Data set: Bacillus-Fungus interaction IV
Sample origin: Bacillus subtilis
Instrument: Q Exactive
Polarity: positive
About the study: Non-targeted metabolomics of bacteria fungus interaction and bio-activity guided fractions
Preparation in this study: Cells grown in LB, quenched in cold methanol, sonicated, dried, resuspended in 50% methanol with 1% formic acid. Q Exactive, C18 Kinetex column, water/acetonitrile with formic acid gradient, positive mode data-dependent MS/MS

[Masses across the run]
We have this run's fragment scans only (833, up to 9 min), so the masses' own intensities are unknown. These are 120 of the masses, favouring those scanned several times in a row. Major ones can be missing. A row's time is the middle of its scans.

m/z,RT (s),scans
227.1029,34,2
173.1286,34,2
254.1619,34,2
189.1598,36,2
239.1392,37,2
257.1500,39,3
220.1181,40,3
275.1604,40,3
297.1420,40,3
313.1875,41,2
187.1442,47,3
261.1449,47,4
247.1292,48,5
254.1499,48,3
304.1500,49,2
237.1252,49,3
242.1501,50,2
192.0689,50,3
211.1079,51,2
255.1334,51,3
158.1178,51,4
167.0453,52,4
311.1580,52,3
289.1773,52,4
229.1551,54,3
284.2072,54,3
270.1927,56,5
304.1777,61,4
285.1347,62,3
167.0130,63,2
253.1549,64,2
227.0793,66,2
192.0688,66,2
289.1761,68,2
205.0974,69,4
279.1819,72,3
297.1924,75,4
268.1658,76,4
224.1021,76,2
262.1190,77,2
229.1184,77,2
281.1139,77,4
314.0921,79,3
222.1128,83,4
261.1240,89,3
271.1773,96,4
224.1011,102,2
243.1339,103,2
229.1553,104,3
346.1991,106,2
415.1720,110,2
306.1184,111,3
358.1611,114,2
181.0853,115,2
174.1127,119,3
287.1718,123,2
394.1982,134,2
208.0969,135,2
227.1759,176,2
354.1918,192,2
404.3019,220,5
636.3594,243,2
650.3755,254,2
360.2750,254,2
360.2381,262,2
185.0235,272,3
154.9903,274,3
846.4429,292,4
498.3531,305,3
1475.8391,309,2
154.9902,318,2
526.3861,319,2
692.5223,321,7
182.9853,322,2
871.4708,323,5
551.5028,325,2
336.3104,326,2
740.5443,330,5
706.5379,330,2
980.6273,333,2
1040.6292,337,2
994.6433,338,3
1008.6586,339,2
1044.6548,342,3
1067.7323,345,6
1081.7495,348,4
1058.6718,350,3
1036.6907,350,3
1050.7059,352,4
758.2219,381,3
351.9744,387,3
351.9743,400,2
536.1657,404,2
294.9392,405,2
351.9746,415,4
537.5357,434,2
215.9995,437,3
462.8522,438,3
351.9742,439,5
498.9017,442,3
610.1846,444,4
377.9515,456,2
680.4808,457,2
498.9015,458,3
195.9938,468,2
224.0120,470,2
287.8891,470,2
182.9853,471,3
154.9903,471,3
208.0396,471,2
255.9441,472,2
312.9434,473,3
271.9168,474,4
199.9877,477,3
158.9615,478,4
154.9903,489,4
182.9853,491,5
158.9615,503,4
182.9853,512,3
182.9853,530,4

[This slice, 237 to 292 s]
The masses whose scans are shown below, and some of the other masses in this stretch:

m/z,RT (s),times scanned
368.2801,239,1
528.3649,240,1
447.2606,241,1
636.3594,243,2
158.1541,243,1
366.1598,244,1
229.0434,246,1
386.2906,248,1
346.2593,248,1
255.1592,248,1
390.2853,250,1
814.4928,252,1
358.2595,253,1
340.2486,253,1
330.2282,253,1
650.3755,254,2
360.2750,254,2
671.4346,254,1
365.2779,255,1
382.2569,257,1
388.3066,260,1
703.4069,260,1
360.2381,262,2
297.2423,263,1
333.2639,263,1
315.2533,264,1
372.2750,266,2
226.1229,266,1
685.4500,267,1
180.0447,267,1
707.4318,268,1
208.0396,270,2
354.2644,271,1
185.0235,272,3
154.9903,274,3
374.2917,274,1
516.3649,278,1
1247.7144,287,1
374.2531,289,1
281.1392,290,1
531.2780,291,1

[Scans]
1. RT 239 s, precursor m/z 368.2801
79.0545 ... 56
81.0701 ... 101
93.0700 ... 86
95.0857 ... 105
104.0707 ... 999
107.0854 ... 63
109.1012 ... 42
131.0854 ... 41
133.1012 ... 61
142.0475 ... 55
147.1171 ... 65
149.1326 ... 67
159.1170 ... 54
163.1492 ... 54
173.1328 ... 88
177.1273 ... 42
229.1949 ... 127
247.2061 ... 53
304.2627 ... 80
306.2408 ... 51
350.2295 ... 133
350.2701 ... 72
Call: Composition C21H38NO4+; not identified further. Estimated probability 1.00.
Peaks: m/z 79.0545 C6H7+ | m/z 81.0701 C6H9+ | m/z 93.0700 C7H9+ | m/z 95.0857 C7H11+ | m/z 104.0707 C4H10NO2+ | m/z 107.0854 C8H11+ | m/z 109.1012 C8H13+ | m/z 131.0854 C10H11+ | m/z 133.1012 C10H13+ | m/z 147.1171 C11H15+ | m/z 149.1326 C11H17+ | m/z 159.1170 C12H15+ | m/z 163.1492 C12H19+ | m/z 173.1328 C13H17+ | m/z 177.1273 C12H17O+ (loss of C9H21NO3) | m/z 247.2061 C17H27O+ (loss of C4H11NO3) | m/z 304.2627 C20H34NO+ (loss of CH2O2 + H2O) | m/z 350.2701 C21H36NO3+ (loss of H2O)

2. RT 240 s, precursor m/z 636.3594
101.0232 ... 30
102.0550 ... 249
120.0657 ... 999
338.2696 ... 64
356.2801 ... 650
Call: Likely formula C30H53NO13 ([M+H]+, ion C30H54NO13+). Estimated probability 0.86.
Peaks: m/z 102.0550 C4H8NO2+ | m/z 120.0657 C4H10NO3+ | m/z 338.2696 C20H36NO3+ | m/z 356.2801 C20H38NO4+

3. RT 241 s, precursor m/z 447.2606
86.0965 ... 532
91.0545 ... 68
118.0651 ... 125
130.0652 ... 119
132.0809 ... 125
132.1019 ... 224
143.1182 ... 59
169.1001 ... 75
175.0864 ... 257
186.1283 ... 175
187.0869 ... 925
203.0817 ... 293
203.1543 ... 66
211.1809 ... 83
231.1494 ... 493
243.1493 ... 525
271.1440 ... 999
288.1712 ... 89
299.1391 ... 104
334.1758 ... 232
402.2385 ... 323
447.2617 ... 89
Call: Likely formula C23H34N4O5 ([M+H]+, ion C23H35N4O5+). Estimated probability 0.90.
Peaks: m/z 86.0965 C5H12N+ | m/z 91.0545 C7H7+ | m/z 118.0651 C8H8N+ | m/z 130.0652 C9H8N+ | m/z 132.0809 C9H10N+ | m/z 132.1019 C6H14NO2+ | m/z 143.1182 C7H15N2O+ | m/z 175.0864 C10H11N2O+ | m/z 186.1283 C13H16N+ | m/z 187.0869 C11H11N2O+ | m/z 203.0817 C11H11N2O2+ | m/z 203.1543 C13H19N2+ | m/z 211.1809 C12H23N2O+ | m/z 231.1494 C14H19N2O+ | m/z 243.1493 C15H19N2O+ | m/z 271.1440 C16H19N2O2+ (loss of C7H16N2O3) | m/z 288.1712 C16H22N3O2+ (loss of C7H13NO3) | m/z 299.1391 C17H19N2O3+ (loss of C6H16N2O2) | m/z 334.1758 C17H24N3O4+ (loss of C6H11NO) | m/z 402.2385 C22H32N3O4+ (loss of CH3NO) | m/z 447.2617 C23H35N4O5+ precursor

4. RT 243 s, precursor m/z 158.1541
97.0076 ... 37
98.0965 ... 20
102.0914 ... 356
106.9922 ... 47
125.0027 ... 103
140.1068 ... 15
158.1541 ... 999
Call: Composition C9H20NO+; not identified further. Estimated probability 1.00.
Peaks: m/z 98.0965 C6H12N+ (loss of C3H8O) | m/z 102.0914 C5H12NO+ (loss of C4H8) | m/z 158.1541 C9H20NO+ precursor

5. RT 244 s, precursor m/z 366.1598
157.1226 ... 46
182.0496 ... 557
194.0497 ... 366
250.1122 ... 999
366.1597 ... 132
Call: Likely formula C16H23N5O3S ([M+H]+, ion C16H24N5O3S+). Estimated probability 0.94.
Peaks: m/z 157.1226 C9H17O2+ | m/z 182.0496 C6H8N5S+ (loss of C10H16O3) | m/z 194.0497 C7H8N5S+ (loss of C9H16O3) | m/z 250.1122 C11H16N5S+ (loss of C5H8O3) | m/z 366.1597 C16H24N5O3S+ precursor
Chance of each structure for C16H23N5O3S [M+H]+: CSc1nc(NCC=C(C)C)c2ncn(C3CC(O)C(CO)O3)c2n1 (in silico): 0.19 | something else: 0.81

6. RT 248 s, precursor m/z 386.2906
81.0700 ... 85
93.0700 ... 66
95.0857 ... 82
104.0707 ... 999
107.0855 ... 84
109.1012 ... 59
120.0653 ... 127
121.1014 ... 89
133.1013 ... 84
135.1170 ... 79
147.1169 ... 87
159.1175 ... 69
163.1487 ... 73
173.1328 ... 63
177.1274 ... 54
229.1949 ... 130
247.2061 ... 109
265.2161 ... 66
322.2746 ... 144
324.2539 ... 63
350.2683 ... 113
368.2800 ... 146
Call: Likely formula C21H39NO5 ([M+H]+, ion C21H40NO5+). Estimated probability 0.94.
Peaks: m/z 81.0700 C6H9+ | m/z 93.0700 C7H9+ | m/z 95.0857 C7H11+ | m/z 104.0707 C4H10NO2+ | m/z 107.0855 C8H11+ | m/z 109.1012 C8H13+ | m/z 120.0653 C4H10NO3+ | m/z 121.1014 C9H13+ | m/z 133.1013 C10H13+ | m/z 135.1170 C10H15+ | m/z 147.1169 C11H15+ | m/z 159.1175 C12H15+ | m/z 163.1487 C12H19+ | m/z 173.1328 C13H17+ | m/z 177.1274 C12H17O+ | m/z 265.2161 C17H29O2+ (loss of C4H11NO3) | m/z 322.2746 C20H36NO2+ (loss of CH2O2 + H2O) | m/z 324.2539 C19H34NO3+ (loss of C2H6O2) | m/z 350.2683 C21H36NO3+ (loss of 2 H2O) | m/z 368.2800 C21H38NO4+ (loss of H2O)

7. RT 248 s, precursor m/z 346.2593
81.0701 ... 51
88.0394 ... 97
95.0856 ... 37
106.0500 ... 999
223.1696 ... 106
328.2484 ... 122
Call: Likely formula C18H35NO5 ([M+H]+, ion C18H36NO5+). Estimated probability 0.99.
Peaks: m/z 81.0701 C6H9+ | m/z 88.0394 C3H6NO2+ | m/z 106.0500 C3H8NO3+ | m/z 328.2484 C18H34NO4+ (loss of H2O)

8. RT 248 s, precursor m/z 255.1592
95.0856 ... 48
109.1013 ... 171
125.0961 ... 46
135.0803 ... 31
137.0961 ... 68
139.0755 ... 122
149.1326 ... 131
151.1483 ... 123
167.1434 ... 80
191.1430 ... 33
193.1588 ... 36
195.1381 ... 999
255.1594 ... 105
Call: Composition C14H23O4+; not identified further. Estimated probability 0.99.
Peaks: m/z 95.0856 C7H11+ (loss of C7H12O4) | m/z 109.1013 C8H13+ (loss of C6H10O4) | m/z 125.0961 C8H13O+ (loss of C6H10O3) | m/z 137.0961 C9H13O+ (loss of C5H10O3) | m/z 139.0755 C8H11O2+ (loss of C6H12O2) | m/z 149.1326 C11H17+ (loss of C3H6O4) | m/z 151.1483 C11H19+ (loss of C3H4O4) | m/z 167.1434 C11H19O+ (loss of C3H4O3) | m/z 195.1381 C12H19O2+ (loss of C2H4O2) | m/z 255.1594 C14H23O4+ precursor

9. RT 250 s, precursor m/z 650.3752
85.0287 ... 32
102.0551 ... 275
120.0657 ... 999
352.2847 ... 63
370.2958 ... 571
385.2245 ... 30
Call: By mass alone: 120.0657 C4H10NO3+, 102.0551 C4H8NO2+. Ranked ion formulas (unconfirmed): C31H56NO13+, score 0.39.

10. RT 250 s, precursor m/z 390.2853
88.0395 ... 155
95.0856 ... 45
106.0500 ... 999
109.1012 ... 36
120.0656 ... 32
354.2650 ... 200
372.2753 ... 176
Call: Likely formula C20H39NO6 ([M+H]+, ion C20H40NO6+). Estimated probability 0.99.
Peaks: m/z 88.0395 C3H6NO2+ | m/z 95.0856 C7H11+ | m/z 106.0500 C3H8NO3+ | m/z 354.2650 C20H36NO4+ (loss of 2 H2O) | m/z 372.2753 C20H38NO5+ (loss of H2O)

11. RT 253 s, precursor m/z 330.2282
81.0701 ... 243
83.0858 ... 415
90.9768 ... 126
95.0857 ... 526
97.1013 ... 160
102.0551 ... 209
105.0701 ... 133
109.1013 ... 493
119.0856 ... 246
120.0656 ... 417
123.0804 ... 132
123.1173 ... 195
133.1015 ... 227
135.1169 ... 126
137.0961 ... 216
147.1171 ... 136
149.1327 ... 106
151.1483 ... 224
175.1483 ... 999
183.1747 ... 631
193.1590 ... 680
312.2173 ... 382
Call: Likely formula C17H31NO5 ([M+H]+, ion C17H32NO5+). Estimated probability 0.76.
Peaks: m/z 81.0701 C6H9+ | m/z 83.0858 C6H11+ | m/z 95.0857 C7H11+ | m/z 97.1013 C7H13+ | m/z 102.0551 C4H8NO2+ | m/z 105.0701 C8H9+ | m/z 109.1013 C8H13+ | m/z 119.0856 C9H11+ | m/z 120.0656 C4H10NO3+ | m/z 123.0804 C8H11O+ | m/z 123.1173 C9H15+ | m/z 133.1015 C10H13+ | m/z 135.1169 C10H15+ (loss of C7H17NO5) | m/z 137.0961 C9H13O+ (loss of C8H19NO4) | m/z 147.1171 C11H15+ | m/z 149.1327 C11H17+ (loss of C6H15NO5) | m/z 151.1483 C11H19+ (loss of C6H13NO5) | m/z 175.1483 C13H19+ | m/z 183.1747 C12H23O+ (loss of C5H9NO4) | m/z 193.1590 C13H21O+ (loss of C4H11NO4) | m/z 312.2173 C17H30NO4+ (loss of H2O)

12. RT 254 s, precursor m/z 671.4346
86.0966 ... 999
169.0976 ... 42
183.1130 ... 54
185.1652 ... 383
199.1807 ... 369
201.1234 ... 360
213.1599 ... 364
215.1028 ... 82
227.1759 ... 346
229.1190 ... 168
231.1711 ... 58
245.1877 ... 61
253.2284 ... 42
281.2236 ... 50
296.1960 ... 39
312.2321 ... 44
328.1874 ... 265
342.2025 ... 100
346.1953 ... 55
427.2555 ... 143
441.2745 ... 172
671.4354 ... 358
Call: Likely formula C32H58N6O9 ([M+H]+, ion C32H59N6O9+). Estimated probability 0.99.
Peaks: m/z 86.0966 C5H12N+ | m/z 169.0976 C8H13N2O2+ | m/z 183.1130 C9H15N2O2+ | m/z 185.1652 C10H21N2O+ | m/z 199.1807 C11H23N2O+ | m/z 201.1234 C9H17N2O3+ | m/z 213.1599 C11H21N2O2+ | m/z 215.1028 C9H15N2O4+ | m/z 227.1759 C12H23N2O2+ | m/z 231.1711 C11H23N2O3+ | m/z 245.1877 C12H25N2O3+ | m/z 253.2284 C15H29N2O+ | m/z 281.2236 C16H29N2O2+ | m/z 312.2321 C21H30NO+ | m/z 328.1874 C15H26N3O5+ | m/z 342.2025 C16H28N3O5+ | m/z 346.1953 C10H28N5O8+ | m/z 427.2555 C20H35N4O6+ | m/z 441.2745 C23H39NO7+• | m/z 671.4354 C32H59N6O9+ precursor

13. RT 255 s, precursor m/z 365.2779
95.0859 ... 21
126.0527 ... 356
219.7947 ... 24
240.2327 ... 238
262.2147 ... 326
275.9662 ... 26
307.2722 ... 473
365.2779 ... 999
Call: Lauramidopropyl betaine, CCCCCCCCCCCC(=O)NCCC[N+](C)(C)CC(=O)[O-] or a close isomer (C19H38N2O3, [M+Na]+). Estimated probability 0.94.
Peaks: m/z 95.0859 C7H11+ | m/z 126.0527 C4H9NNaO2+ | m/z 240.2327 C15H30NO+ (loss of C4H8NNaO2) | m/z 262.2147 C15H29NNaO+ (loss of C4H9NO2) | m/z 307.2722 C17H36N2NaO+ (loss of C2H2O2) | m/z 365.2779 C19H38N2NaO3+ precursor

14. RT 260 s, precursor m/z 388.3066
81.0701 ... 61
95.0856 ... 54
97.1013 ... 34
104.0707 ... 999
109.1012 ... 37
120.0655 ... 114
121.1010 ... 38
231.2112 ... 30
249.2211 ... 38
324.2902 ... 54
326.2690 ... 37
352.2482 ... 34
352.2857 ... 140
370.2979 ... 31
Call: Likely formula C21H41NO5 ([M+H]+, ion C21H42NO5+). Estimated probability 0.95.
Peaks: m/z 81.0701 C6H9+ | m/z 95.0856 C7H11+ | m/z 104.0707 C4H10NO2+ | m/z 120.0655 C4H10NO3+ | m/z 324.2902 C20H38NO2+ (loss of CH2O2 + H2O) | m/z 352.2857 C21H38NO3+ (loss of 2 H2O)

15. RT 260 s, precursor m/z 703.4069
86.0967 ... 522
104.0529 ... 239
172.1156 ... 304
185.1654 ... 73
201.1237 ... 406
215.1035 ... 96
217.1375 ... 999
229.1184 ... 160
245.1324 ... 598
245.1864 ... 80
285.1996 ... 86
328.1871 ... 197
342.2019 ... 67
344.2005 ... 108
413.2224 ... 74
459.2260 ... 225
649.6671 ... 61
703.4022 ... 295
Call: Likely formula C32H58N6O9S ([M+H]+, ion C32H59N6O9S+). Estimated probability 0.99.
Peaks: m/z 86.0967 C5H12N+ | m/z 104.0529 C4H10NS+ | m/z 172.1156 C9H18NS+ | m/z 185.1654 C10H21N2O+ | m/z 201.1237 C9H17N2O3+ | m/z 217.1375 C10H21N2OS+ | m/z 229.1184 C10H17N2O4+ | m/z 245.1864 C12H25N2O3+ | m/z 285.1996 C15H29N2OS+ | m/z 328.1871 C15H26N3O5+ | m/z 703.4022 C32H59N6O9S+ precursor

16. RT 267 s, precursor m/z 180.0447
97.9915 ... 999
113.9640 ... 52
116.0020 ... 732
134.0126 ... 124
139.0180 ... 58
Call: Likely calcium adduct ion: CaC6H10N3O+. Estimated probability 0.79.

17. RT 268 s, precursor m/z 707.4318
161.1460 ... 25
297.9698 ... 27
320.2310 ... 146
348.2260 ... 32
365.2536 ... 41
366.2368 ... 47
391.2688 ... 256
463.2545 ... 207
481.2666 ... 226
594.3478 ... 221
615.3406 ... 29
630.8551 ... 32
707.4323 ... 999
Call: Likely formula C33H60N6O9 ([M+Na]+, ion C33H60N6NaO9+). Estimated probability 0.97.

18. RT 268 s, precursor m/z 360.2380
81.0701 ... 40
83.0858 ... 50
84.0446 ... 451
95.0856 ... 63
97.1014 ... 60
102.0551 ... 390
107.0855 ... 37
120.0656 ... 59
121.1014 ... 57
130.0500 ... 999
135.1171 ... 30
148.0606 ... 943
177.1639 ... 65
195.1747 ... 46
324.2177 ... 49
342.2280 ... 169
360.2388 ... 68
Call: Likely formula C18H33NO6 ([M+H]+, ion C18H34NO6+). Estimated probability 0.99.
Peaks: m/z 83.0858 C6H11+ | m/z 84.0446 C4H6NO+ | m/z 95.0856 C7H11+ | m/z 97.1014 C7H13+ | m/z 102.0551 C4H8NO2+ | m/z 120.0656 C4H10NO3+ | m/z 121.1014 C9H13+ | m/z 130.0500 C5H8NO3+ | m/z 148.0606 C5H10NO4+ | m/z 177.1639 C13H21+ (loss of C5H13NO6) | m/z 195.1747 C13H23O+ (loss of C5H11NO5) | m/z 324.2177 C18H30NO4+ (loss of 2 H2O) | m/z 342.2280 C18H32NO5+ (loss of H2O) | m/z 360.2388 C18H34NO6+ precursor
Chance of each structure for C18H33NO6 [M+H]+: 3-hydroxytridecanoyl glutamic acid, CCCCCCCCCCC(O)CC(=O)NC(CCC(=O)O)C(=O)O (in silico): 0.12 | something else: 0.88

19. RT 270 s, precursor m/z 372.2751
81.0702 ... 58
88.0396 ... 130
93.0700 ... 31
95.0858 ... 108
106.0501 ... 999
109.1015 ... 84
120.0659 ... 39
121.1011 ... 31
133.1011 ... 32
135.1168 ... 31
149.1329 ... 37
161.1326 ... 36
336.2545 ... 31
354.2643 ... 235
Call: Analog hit: FA 15:1 amide of serine | [M+H]+ | delta +44.0262 | +C2H4O. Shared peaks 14, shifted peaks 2. Likely C20H37NO5, observed as [M+H]+. The formula is firmer than the structure.
Peaks: m/z 81.0702 C6H9+ | m/z 88.0396 C3H6NO2+ | m/z 93.0700 C7H9+ | m/z 95.0858 C7H11+ | m/z 106.0501 C3H8NO3+ | m/z 109.1015 C8H13+ | m/z 121.1011 C9H13+ | m/z 135.1168 C10H15+ | m/z 149.1329 C11H17+ | m/z 354.2643 C20H36NO4+ (loss of H2O)

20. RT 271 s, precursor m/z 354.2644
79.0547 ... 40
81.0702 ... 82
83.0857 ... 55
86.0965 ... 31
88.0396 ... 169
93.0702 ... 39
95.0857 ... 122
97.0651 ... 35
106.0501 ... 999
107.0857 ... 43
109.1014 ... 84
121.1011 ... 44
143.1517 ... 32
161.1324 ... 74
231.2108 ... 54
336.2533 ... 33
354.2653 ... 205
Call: Comes out with scan 19, and the two masses fit one molecule, C20H37NO5, as [M+H]+ there and [M+H-H2O]+ here. So this ion is probably C20H36NO4+.
Peaks: m/z 79.0547 C6H7+ | m/z 81.0702 C6H9+ | m/z 83.0857 C6H11+ | m/z 88.0396 C3H6NO2+ | m/z 93.0702 C7H9+ | m/z 95.0857 C7H11+ | m/z 97.0651 C6H9O+ | m/z 106.0501 C3H8NO3+ | m/z 107.0857 C8H11+ | m/z 109.1014 C8H13+ | m/z 121.1011 C9H13+ | m/z 161.1324 C12H17+ (loss of C8H19NO4) | m/z 231.2108 C17H27+ (loss of C3H9NO4) | m/z 336.2533 C20H34NO3+ (loss of H2O) | m/z 354.2653 C20H36NO4+ precursor

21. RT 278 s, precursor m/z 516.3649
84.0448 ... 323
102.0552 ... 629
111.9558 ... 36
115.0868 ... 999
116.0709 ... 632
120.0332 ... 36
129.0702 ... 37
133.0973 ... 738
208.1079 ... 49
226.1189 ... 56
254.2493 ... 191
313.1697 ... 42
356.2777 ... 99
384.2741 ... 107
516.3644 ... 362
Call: Likely formula C26H49N3O7 ([M+H]+, ion C26H50N3O7+). Estimated probability 0.98.
Peaks: m/z 84.0448 C4H6NO+ | m/z 102.0552 C4H8NO2+ | m/z 115.0868 C5H11N2O+ | m/z 116.0709 C5H10NO2+ | m/z 133.0973 C5H13N2O2+ | m/z 208.1079 C10H14N3O2+ | m/z 226.1189 C10H16N3O3+ | m/z 254.2493 C16H32NO+ | m/z 384.2741 C21H38NO5+ (loss of C5H12N2O2) | m/z 516.3644 C26H50N3O7+ precursor

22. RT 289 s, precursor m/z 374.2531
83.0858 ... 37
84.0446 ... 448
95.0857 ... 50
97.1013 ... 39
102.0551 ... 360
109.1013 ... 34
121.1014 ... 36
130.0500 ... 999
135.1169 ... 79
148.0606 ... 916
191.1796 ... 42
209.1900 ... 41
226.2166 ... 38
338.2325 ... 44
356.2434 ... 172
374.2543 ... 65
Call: Likely formula C19H35NO6 ([M+H]+, ion C19H36NO6+). Estimated probability 1.00.
Peaks: m/z 84.0446 C4H6NO+ | m/z 95.0857 C7H11+ | m/z 102.0551 C4H8NO2+ | m/z 130.0500 C5H8NO3+ | m/z 135.1169 C10H15+ | m/z 148.0606 C5H10NO4+ | m/z 191.1796 C14H23+ (loss of C5H13NO6) | m/z 209.1900 C14H25O+ (loss of C5H11NO5) | m/z 338.2325 C19H32NO4+ (loss of 2 H2O) | m/z 356.2434 C19H34NO5+ (loss of H2O) | m/z 374.2543 C19H36NO6+ precursor
Chance of each structure for C19H35NO6 [M+H]+: 3-hydroxytetradecanoyl glutamic acid, CCCCCCCCCCCC(O)CC(=O)NC(CCC(=O)O)C(=O)O (in silico): 0.12 | something else: 0.88

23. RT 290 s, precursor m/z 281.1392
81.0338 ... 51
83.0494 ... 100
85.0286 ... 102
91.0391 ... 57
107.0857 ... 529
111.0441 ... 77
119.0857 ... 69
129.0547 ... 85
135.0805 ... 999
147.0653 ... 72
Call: Composition C15H21O5+; not identified further. Estimated probability 0.99.
Peaks: m/z 81.0338 C5H5O+ | m/z 83.0494 C5H7O+ (loss of C10H14O4) | m/z 85.0286 C4H5O2+ (loss of C11H16O3) | m/z 91.0391 C3H7O3+ (loss of C12H14O2) | m/z 107.0857 C8H11+ (loss of C7H10O5) | m/z 111.0441 C6H7O2+ (loss of C9H14O3) | m/z 119.0857 C9H11+ (loss of C6H10O5) | m/z 129.0547 C6H9O3+ (loss of C9H12O2) | m/z 135.0805 C9H11O+ (loss of C6H10O4) | m/z 147.0653 C6H11O4+ (loss of C9H10O)
Chance of each structure for C15H22O6 [M+H-H2O]+: Cc1ccc(C2OC(CO)C(O)C(C(O)CO)O2)cc1C: 0.09 | Cc1ccc(C2OCC(O)C(C(O)C(O)CO)O2)c(C)c1: 0.05 | something else: 0.86

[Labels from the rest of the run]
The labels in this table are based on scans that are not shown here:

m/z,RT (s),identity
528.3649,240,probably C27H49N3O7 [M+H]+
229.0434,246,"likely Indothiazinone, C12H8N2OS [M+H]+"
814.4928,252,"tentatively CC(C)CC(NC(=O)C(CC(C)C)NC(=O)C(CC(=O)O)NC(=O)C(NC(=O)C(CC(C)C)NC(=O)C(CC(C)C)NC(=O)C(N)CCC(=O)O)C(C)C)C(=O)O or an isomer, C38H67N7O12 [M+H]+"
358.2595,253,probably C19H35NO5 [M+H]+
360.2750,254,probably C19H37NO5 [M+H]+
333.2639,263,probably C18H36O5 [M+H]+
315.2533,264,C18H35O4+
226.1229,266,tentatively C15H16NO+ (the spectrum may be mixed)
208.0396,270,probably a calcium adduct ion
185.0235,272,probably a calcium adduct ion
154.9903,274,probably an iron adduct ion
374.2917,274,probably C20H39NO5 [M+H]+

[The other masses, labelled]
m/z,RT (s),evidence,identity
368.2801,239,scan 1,C21H38NO4+
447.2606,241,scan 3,probably C23H34N4O5 [M+H]+
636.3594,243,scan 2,probably C30H53NO13 [M+H]+
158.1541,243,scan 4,C9H20NO+
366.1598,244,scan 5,probably C16H23N5O3S [M+H]+
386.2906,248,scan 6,probably C21H39NO5 [M+H]+
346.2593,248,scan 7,probably C18H35NO5 [M+H]+
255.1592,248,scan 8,C14H23O4+
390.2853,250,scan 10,probably C20H39NO6 [M+H]+
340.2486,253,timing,probably [M+H-H2O]+ of the molecule that gives 358.2595 (C19H35NO5)
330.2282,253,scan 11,probably C17H31NO5 [M+H]+
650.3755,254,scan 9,unknown
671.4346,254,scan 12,probably C32H58N6O9 [M+H]+
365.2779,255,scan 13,"Lauramidopropyl betaine or an isomer, C19H38N2O3 [M+Na]+, usually a lab contaminant"
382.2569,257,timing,probably [M+Na]+ of the molecule that gives 360.2750 (C19H37NO5)
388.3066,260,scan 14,probably C21H41NO5 [M+H]+
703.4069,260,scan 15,probably C32H58N6O9S [M+H]+
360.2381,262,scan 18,probably C18H33NO6 [M+H]+
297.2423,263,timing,probably [M+H-2H2O]+ of the molecule that gives 333.2639 (C18H36O5)
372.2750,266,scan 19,probably C20H37NO5 [M+H]+
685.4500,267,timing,probably [M+H]+ of the molecule that gives 707.4318 (C33H60N6O9)
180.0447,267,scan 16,probably a calcium adduct ion
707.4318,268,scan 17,probably C33H60N6O9 [M+Na]+
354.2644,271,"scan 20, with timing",probably [M+H-H2O]+ of the molecule that gives 372.2750 (C20H37NO5)
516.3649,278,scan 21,probably C26H49N3O7 [M+H]+
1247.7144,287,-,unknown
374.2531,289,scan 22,probably C19H35NO6 [M+H]+
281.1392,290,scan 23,C15H21O5+
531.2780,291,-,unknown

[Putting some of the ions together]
- At 253 s, 2 masses probably come from one molecule, C19H35NO5: 358.2595 [M+H]+ and 340.2486 [M+H-H2O]+.
- At 254 s, 2 masses probably come from one molecule, C19H37NO5: 360.2750 [M+H]+ and 382.2569 [M+Na]+.
- At 263 s, 2 masses probably come from one molecule, C18H36O5: 333.2639 [M+H]+ and 297.2423 [M+H-2H2O]+.
- At 266 s, 2 masses probably come from one molecule, C20H37NO5: 372.2750 [M+H]+ and 354.2644 [M+H-H2O]+.
- At 268 s, 2 masses probably come from one molecule, C33H60N6O9: 707.4318 [M+Na]+ and 685.4500 [M+H]+.